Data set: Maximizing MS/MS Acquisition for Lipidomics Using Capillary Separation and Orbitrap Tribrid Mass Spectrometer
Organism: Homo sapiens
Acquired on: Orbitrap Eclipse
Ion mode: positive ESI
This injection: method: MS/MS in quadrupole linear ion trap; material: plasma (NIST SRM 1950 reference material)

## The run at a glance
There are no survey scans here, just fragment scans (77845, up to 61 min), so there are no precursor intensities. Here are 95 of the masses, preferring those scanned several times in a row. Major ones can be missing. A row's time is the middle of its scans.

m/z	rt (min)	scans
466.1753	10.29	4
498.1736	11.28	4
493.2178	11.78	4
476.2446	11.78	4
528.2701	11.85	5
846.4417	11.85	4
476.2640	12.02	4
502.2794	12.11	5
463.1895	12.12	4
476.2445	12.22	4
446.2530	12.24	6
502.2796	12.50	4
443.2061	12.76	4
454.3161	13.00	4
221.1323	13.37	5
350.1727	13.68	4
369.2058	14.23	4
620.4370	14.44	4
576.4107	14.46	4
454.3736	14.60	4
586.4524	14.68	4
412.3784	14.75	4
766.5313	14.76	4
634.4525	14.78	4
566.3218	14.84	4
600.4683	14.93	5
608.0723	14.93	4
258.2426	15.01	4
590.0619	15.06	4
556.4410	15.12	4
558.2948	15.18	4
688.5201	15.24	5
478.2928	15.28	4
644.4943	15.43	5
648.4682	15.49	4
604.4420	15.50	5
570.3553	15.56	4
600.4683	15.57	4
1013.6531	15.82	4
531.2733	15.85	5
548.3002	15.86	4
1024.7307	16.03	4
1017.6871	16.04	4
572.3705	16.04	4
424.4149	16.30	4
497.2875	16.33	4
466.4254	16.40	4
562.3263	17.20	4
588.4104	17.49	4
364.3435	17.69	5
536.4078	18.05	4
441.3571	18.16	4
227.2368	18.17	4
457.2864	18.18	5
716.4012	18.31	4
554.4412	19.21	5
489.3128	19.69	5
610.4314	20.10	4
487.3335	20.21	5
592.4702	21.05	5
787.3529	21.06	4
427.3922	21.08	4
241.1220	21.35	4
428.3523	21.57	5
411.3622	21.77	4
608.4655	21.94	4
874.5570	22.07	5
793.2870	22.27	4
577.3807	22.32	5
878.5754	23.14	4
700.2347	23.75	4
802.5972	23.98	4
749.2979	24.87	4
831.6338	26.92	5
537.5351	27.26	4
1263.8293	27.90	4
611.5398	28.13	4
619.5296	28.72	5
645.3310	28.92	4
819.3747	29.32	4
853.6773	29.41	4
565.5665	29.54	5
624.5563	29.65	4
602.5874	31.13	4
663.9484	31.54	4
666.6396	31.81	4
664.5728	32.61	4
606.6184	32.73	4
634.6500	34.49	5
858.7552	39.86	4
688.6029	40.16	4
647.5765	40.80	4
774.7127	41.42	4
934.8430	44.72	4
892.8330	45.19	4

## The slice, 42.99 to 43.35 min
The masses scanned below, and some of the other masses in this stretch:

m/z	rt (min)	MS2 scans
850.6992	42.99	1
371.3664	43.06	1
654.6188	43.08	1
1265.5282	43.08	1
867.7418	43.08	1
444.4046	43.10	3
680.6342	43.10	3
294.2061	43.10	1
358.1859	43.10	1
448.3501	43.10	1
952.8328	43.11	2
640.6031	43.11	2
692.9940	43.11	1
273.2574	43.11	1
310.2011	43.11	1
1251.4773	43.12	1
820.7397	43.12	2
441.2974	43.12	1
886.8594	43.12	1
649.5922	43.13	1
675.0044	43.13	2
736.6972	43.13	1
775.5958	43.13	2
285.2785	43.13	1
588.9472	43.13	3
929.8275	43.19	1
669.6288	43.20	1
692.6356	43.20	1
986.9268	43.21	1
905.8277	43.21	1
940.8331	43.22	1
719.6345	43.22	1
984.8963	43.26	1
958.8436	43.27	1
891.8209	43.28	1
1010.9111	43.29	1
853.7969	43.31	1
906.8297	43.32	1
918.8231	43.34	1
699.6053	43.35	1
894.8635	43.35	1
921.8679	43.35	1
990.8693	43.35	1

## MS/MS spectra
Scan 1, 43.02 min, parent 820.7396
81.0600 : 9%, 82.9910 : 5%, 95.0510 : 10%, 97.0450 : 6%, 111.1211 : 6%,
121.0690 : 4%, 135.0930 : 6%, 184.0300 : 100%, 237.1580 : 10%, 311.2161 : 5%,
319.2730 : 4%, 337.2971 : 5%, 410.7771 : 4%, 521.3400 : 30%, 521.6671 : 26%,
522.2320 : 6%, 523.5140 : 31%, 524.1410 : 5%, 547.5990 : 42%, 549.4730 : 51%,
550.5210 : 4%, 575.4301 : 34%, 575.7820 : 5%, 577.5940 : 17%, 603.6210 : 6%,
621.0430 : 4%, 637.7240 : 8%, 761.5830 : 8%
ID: Ion formula probably C51H98NO6+.

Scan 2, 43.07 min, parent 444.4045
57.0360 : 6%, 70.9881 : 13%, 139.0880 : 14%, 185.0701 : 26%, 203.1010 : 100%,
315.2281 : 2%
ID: Ion formula probably C26H54NO4+. A better scan would help confirm this. Some main peaks are unassigned, so the spectrum may be mixed.

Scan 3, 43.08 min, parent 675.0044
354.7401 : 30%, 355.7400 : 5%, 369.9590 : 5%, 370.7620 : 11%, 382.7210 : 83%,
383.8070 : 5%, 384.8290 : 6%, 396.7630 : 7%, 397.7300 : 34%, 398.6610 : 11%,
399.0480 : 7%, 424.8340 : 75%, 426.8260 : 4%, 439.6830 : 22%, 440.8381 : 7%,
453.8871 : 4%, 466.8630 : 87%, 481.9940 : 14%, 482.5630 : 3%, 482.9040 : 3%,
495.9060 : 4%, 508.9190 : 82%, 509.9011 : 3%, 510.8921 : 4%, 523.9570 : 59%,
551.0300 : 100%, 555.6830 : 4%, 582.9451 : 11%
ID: Likely inorganic or metal-containing ion.

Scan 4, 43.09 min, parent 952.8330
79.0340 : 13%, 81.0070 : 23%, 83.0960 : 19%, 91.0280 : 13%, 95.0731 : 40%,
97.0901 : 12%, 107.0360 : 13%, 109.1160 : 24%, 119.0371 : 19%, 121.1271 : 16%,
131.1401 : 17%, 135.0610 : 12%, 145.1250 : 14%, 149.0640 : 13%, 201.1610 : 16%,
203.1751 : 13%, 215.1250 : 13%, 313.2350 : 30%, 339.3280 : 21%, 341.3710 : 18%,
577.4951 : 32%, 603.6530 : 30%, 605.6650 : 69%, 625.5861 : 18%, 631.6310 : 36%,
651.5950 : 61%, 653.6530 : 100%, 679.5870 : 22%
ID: Ion formula probably C61H110NO6+.

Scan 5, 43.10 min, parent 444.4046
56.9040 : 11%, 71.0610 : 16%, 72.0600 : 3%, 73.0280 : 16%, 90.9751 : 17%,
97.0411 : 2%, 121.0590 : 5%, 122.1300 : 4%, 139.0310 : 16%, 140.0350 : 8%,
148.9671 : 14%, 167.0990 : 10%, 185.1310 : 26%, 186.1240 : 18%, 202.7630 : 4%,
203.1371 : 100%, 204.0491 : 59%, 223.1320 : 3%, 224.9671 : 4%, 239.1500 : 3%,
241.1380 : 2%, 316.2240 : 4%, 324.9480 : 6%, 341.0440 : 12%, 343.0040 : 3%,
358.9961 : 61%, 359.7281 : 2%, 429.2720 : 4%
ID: Ion formula probably C26H54NO4+. Some main peaks are unassigned, so the spectrum may be mixed.

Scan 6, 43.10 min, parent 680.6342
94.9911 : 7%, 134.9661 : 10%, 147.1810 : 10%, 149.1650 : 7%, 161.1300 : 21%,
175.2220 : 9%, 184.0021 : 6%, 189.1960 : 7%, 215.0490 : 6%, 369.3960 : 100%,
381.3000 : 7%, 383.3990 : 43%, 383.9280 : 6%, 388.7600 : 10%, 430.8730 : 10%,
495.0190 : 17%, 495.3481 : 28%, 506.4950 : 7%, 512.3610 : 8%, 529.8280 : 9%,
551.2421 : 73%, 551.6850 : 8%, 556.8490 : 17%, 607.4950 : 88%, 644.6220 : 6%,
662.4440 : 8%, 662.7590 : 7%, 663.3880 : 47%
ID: Ion formula probably C46H82NO2+. Some main peaks are unassigned, so the spectrum may be mixed.

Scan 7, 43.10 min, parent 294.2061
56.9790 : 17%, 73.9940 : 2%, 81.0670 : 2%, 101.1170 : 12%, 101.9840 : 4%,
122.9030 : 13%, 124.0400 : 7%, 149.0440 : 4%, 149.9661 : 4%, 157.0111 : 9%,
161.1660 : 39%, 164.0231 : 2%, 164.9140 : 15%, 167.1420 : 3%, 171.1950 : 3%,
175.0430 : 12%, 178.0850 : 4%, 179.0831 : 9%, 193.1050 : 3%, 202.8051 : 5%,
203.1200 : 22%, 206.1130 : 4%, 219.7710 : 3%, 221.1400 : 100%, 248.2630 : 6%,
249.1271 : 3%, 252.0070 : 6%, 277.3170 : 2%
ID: The ion is C17H28NO3+. Some main peaks are unassigned, so the spectrum may be mixed.

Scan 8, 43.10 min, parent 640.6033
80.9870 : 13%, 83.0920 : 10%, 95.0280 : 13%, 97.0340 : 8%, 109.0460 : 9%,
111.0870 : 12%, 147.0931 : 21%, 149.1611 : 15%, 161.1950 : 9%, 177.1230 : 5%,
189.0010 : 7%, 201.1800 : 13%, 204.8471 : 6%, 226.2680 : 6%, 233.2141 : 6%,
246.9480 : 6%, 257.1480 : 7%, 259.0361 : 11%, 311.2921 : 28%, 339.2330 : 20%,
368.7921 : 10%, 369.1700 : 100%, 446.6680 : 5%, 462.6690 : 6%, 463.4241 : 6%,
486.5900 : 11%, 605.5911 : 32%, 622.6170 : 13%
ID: Ion formula probably C43H78NO2+. A better scan would help confirm this. Some main peaks are unassigned, so the spectrum may be mixed.

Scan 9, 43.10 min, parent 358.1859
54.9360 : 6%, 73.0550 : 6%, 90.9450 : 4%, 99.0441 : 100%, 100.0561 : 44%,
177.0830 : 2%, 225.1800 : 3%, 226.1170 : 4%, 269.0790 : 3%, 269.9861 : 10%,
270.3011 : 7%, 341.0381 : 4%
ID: Ion formula probably C17H28NO7+.
Peak assignments: 99.0441 = C5H7O2+

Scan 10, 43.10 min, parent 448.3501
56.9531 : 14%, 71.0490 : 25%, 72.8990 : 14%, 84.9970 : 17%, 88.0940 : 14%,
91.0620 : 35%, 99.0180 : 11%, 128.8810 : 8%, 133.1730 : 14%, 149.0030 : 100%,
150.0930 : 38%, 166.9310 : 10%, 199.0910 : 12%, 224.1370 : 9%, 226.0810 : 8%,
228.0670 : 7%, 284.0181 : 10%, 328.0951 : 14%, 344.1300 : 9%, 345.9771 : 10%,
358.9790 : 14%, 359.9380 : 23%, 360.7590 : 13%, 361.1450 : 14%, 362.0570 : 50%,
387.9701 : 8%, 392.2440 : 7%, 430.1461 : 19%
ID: Formula: undetermined. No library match.

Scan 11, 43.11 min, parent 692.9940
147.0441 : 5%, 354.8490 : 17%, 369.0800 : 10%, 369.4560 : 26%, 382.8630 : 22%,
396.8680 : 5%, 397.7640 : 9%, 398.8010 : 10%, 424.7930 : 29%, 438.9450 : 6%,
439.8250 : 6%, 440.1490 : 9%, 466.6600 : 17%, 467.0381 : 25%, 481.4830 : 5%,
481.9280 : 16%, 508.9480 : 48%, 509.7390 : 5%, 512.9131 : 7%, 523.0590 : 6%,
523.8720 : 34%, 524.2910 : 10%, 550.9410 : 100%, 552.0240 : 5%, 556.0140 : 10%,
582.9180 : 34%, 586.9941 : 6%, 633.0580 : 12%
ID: Likely inorganic or metal-containing ion.

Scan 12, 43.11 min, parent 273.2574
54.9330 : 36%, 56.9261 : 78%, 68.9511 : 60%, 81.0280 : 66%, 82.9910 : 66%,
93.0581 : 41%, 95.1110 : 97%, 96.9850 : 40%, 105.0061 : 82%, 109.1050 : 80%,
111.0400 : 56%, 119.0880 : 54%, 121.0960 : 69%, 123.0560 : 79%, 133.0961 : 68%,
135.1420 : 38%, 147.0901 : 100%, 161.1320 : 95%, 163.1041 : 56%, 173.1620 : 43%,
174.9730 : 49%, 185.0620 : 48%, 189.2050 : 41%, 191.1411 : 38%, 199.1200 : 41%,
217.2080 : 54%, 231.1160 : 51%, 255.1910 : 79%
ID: Formula: undetermined. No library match.

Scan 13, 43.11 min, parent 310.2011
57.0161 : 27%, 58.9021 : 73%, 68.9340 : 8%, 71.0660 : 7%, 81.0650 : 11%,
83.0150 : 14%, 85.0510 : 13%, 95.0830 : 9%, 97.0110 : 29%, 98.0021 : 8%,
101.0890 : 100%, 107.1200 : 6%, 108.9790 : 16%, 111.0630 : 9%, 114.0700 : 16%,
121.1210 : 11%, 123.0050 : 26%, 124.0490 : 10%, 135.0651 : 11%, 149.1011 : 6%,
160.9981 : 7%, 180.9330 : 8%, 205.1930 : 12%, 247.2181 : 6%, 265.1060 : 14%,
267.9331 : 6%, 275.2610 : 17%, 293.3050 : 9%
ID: Ion formula probably C17H28NO4+. Some main peaks are unassigned, so the spectrum may be mixed.

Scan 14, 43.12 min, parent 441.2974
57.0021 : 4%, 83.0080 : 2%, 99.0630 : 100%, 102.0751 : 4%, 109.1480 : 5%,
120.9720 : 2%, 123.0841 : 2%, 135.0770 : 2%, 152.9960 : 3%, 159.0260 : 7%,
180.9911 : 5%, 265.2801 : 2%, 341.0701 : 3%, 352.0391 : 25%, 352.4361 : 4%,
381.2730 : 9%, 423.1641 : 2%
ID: Ion formula probably C23H41N2O6+. This ion alone may not settle the call. Some main peaks are unassigned, so the spectrum may be mixed.

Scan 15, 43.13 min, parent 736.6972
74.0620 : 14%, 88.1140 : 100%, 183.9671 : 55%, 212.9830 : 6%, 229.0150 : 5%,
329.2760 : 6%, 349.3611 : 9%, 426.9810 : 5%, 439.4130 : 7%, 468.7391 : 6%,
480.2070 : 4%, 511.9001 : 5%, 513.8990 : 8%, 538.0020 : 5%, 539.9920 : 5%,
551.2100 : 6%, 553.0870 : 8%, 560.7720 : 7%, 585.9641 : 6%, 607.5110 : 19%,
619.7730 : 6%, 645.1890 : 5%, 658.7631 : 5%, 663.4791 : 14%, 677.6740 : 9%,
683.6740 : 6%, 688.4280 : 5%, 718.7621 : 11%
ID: Ion formula probably C50H90NO2+. Some main peaks are unassigned, so the spectrum may be mixed.

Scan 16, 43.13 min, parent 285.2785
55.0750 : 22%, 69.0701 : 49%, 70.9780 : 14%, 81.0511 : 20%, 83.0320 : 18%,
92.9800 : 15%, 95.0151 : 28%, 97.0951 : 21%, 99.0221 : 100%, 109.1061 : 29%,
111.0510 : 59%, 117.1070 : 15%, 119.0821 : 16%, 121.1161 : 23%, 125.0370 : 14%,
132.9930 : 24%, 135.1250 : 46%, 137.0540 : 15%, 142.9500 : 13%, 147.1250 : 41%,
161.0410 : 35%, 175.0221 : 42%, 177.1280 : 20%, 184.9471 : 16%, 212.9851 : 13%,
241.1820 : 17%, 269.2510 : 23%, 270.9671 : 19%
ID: Ion formula probably C18H37O2+. Some main peaks are unassigned, so the spectrum may be mixed.

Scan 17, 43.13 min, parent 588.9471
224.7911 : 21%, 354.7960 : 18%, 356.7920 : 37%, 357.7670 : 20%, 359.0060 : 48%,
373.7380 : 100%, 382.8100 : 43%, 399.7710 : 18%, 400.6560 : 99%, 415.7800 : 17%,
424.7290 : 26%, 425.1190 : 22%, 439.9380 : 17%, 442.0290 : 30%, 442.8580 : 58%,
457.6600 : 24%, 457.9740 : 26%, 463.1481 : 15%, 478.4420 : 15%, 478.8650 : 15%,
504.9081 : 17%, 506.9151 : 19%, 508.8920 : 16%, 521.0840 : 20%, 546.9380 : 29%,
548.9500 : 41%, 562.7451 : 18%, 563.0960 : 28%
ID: Likely inorganic or metal-containing ion.

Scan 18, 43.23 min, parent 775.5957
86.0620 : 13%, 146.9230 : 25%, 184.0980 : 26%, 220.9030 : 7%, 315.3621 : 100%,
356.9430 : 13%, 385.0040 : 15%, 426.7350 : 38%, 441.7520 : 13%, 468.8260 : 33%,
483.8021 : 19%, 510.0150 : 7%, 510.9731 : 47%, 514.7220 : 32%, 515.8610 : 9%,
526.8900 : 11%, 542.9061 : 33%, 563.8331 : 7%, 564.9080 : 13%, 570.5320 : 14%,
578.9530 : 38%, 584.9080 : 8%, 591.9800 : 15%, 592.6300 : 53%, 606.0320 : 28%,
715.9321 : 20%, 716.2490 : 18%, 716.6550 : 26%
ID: Ion formula probably C42H84N2O8P+. Some main peaks are unassigned, so the spectrum may be mixed.

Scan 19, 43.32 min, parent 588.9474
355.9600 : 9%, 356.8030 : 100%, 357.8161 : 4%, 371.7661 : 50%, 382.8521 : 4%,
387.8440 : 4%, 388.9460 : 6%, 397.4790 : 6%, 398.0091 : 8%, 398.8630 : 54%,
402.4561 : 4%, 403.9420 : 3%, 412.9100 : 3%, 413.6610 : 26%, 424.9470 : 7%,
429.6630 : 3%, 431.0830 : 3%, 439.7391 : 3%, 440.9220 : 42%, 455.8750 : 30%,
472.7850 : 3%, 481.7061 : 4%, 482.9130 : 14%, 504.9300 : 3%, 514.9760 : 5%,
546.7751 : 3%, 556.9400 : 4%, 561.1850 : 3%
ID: Likely inorganic or metal-containing ion.

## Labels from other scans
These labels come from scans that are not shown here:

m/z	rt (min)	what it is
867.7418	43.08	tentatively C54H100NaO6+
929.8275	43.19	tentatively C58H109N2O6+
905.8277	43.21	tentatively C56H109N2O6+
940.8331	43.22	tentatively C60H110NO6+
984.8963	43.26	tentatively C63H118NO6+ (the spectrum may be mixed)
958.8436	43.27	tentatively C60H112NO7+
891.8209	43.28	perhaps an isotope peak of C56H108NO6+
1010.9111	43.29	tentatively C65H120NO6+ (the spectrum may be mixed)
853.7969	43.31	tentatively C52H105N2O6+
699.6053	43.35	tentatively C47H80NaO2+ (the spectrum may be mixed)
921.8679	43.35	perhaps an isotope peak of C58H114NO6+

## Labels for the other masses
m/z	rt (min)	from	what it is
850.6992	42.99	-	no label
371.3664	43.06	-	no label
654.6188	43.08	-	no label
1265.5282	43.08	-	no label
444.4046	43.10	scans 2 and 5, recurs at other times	tentatively C26H54NO4+ (the spectrum may be mixed) (perhaps background, or a peak's tail)
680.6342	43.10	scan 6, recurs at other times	tentatively C46H82NO2+ (the spectrum may be mixed) (perhaps background, or a peak's tail)
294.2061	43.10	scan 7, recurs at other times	probably C17H28NO3+ (the spectrum may be mixed) (perhaps background, or a peak's tail)
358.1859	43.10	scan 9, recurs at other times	tentatively C17H28NO7+ (perhaps background, or a peak's tail)
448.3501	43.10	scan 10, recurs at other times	no label (perhaps background, or a peak's tail)
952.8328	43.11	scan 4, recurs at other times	tentatively C61H110NO6+ (perhaps background, or a peak's tail)
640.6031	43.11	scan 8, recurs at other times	tentatively C43H78NO2+ (the spectrum may be mixed) (perhaps background, or a peak's tail)
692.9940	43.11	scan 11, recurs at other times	probably an inorganic or metal-containing ion (perhaps background, or a peak's tail)
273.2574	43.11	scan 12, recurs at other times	no label (perhaps background, or a peak's tail)
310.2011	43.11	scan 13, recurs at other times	tentatively C17H28NO4+ (the spectrum may be mixed) (perhaps background, or a peak's tail)
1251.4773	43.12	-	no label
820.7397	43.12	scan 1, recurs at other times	tentatively C51H98NO6+ (perhaps background, or a peak's tail)
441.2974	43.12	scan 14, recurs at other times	tentatively C23H41N2O6+ (the spectrum may be mixed) (perhaps background, or a peak's tail)
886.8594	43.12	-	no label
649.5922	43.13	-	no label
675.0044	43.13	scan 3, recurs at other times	probably an inorganic or metal-containing ion (perhaps background, or a peak's tail)
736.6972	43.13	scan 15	tentatively C50H90NO2+ (the spectrum may be mixed)
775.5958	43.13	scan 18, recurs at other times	tentatively C42H84N2O8P+ (the spectrum may be mixed) (perhaps background, or a peak's tail)
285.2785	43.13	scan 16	tentatively C18H37O2+ (the spectrum may be mixed)
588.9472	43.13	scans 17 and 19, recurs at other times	probably an inorganic or metal-containing ion (perhaps background, or a peak's tail)
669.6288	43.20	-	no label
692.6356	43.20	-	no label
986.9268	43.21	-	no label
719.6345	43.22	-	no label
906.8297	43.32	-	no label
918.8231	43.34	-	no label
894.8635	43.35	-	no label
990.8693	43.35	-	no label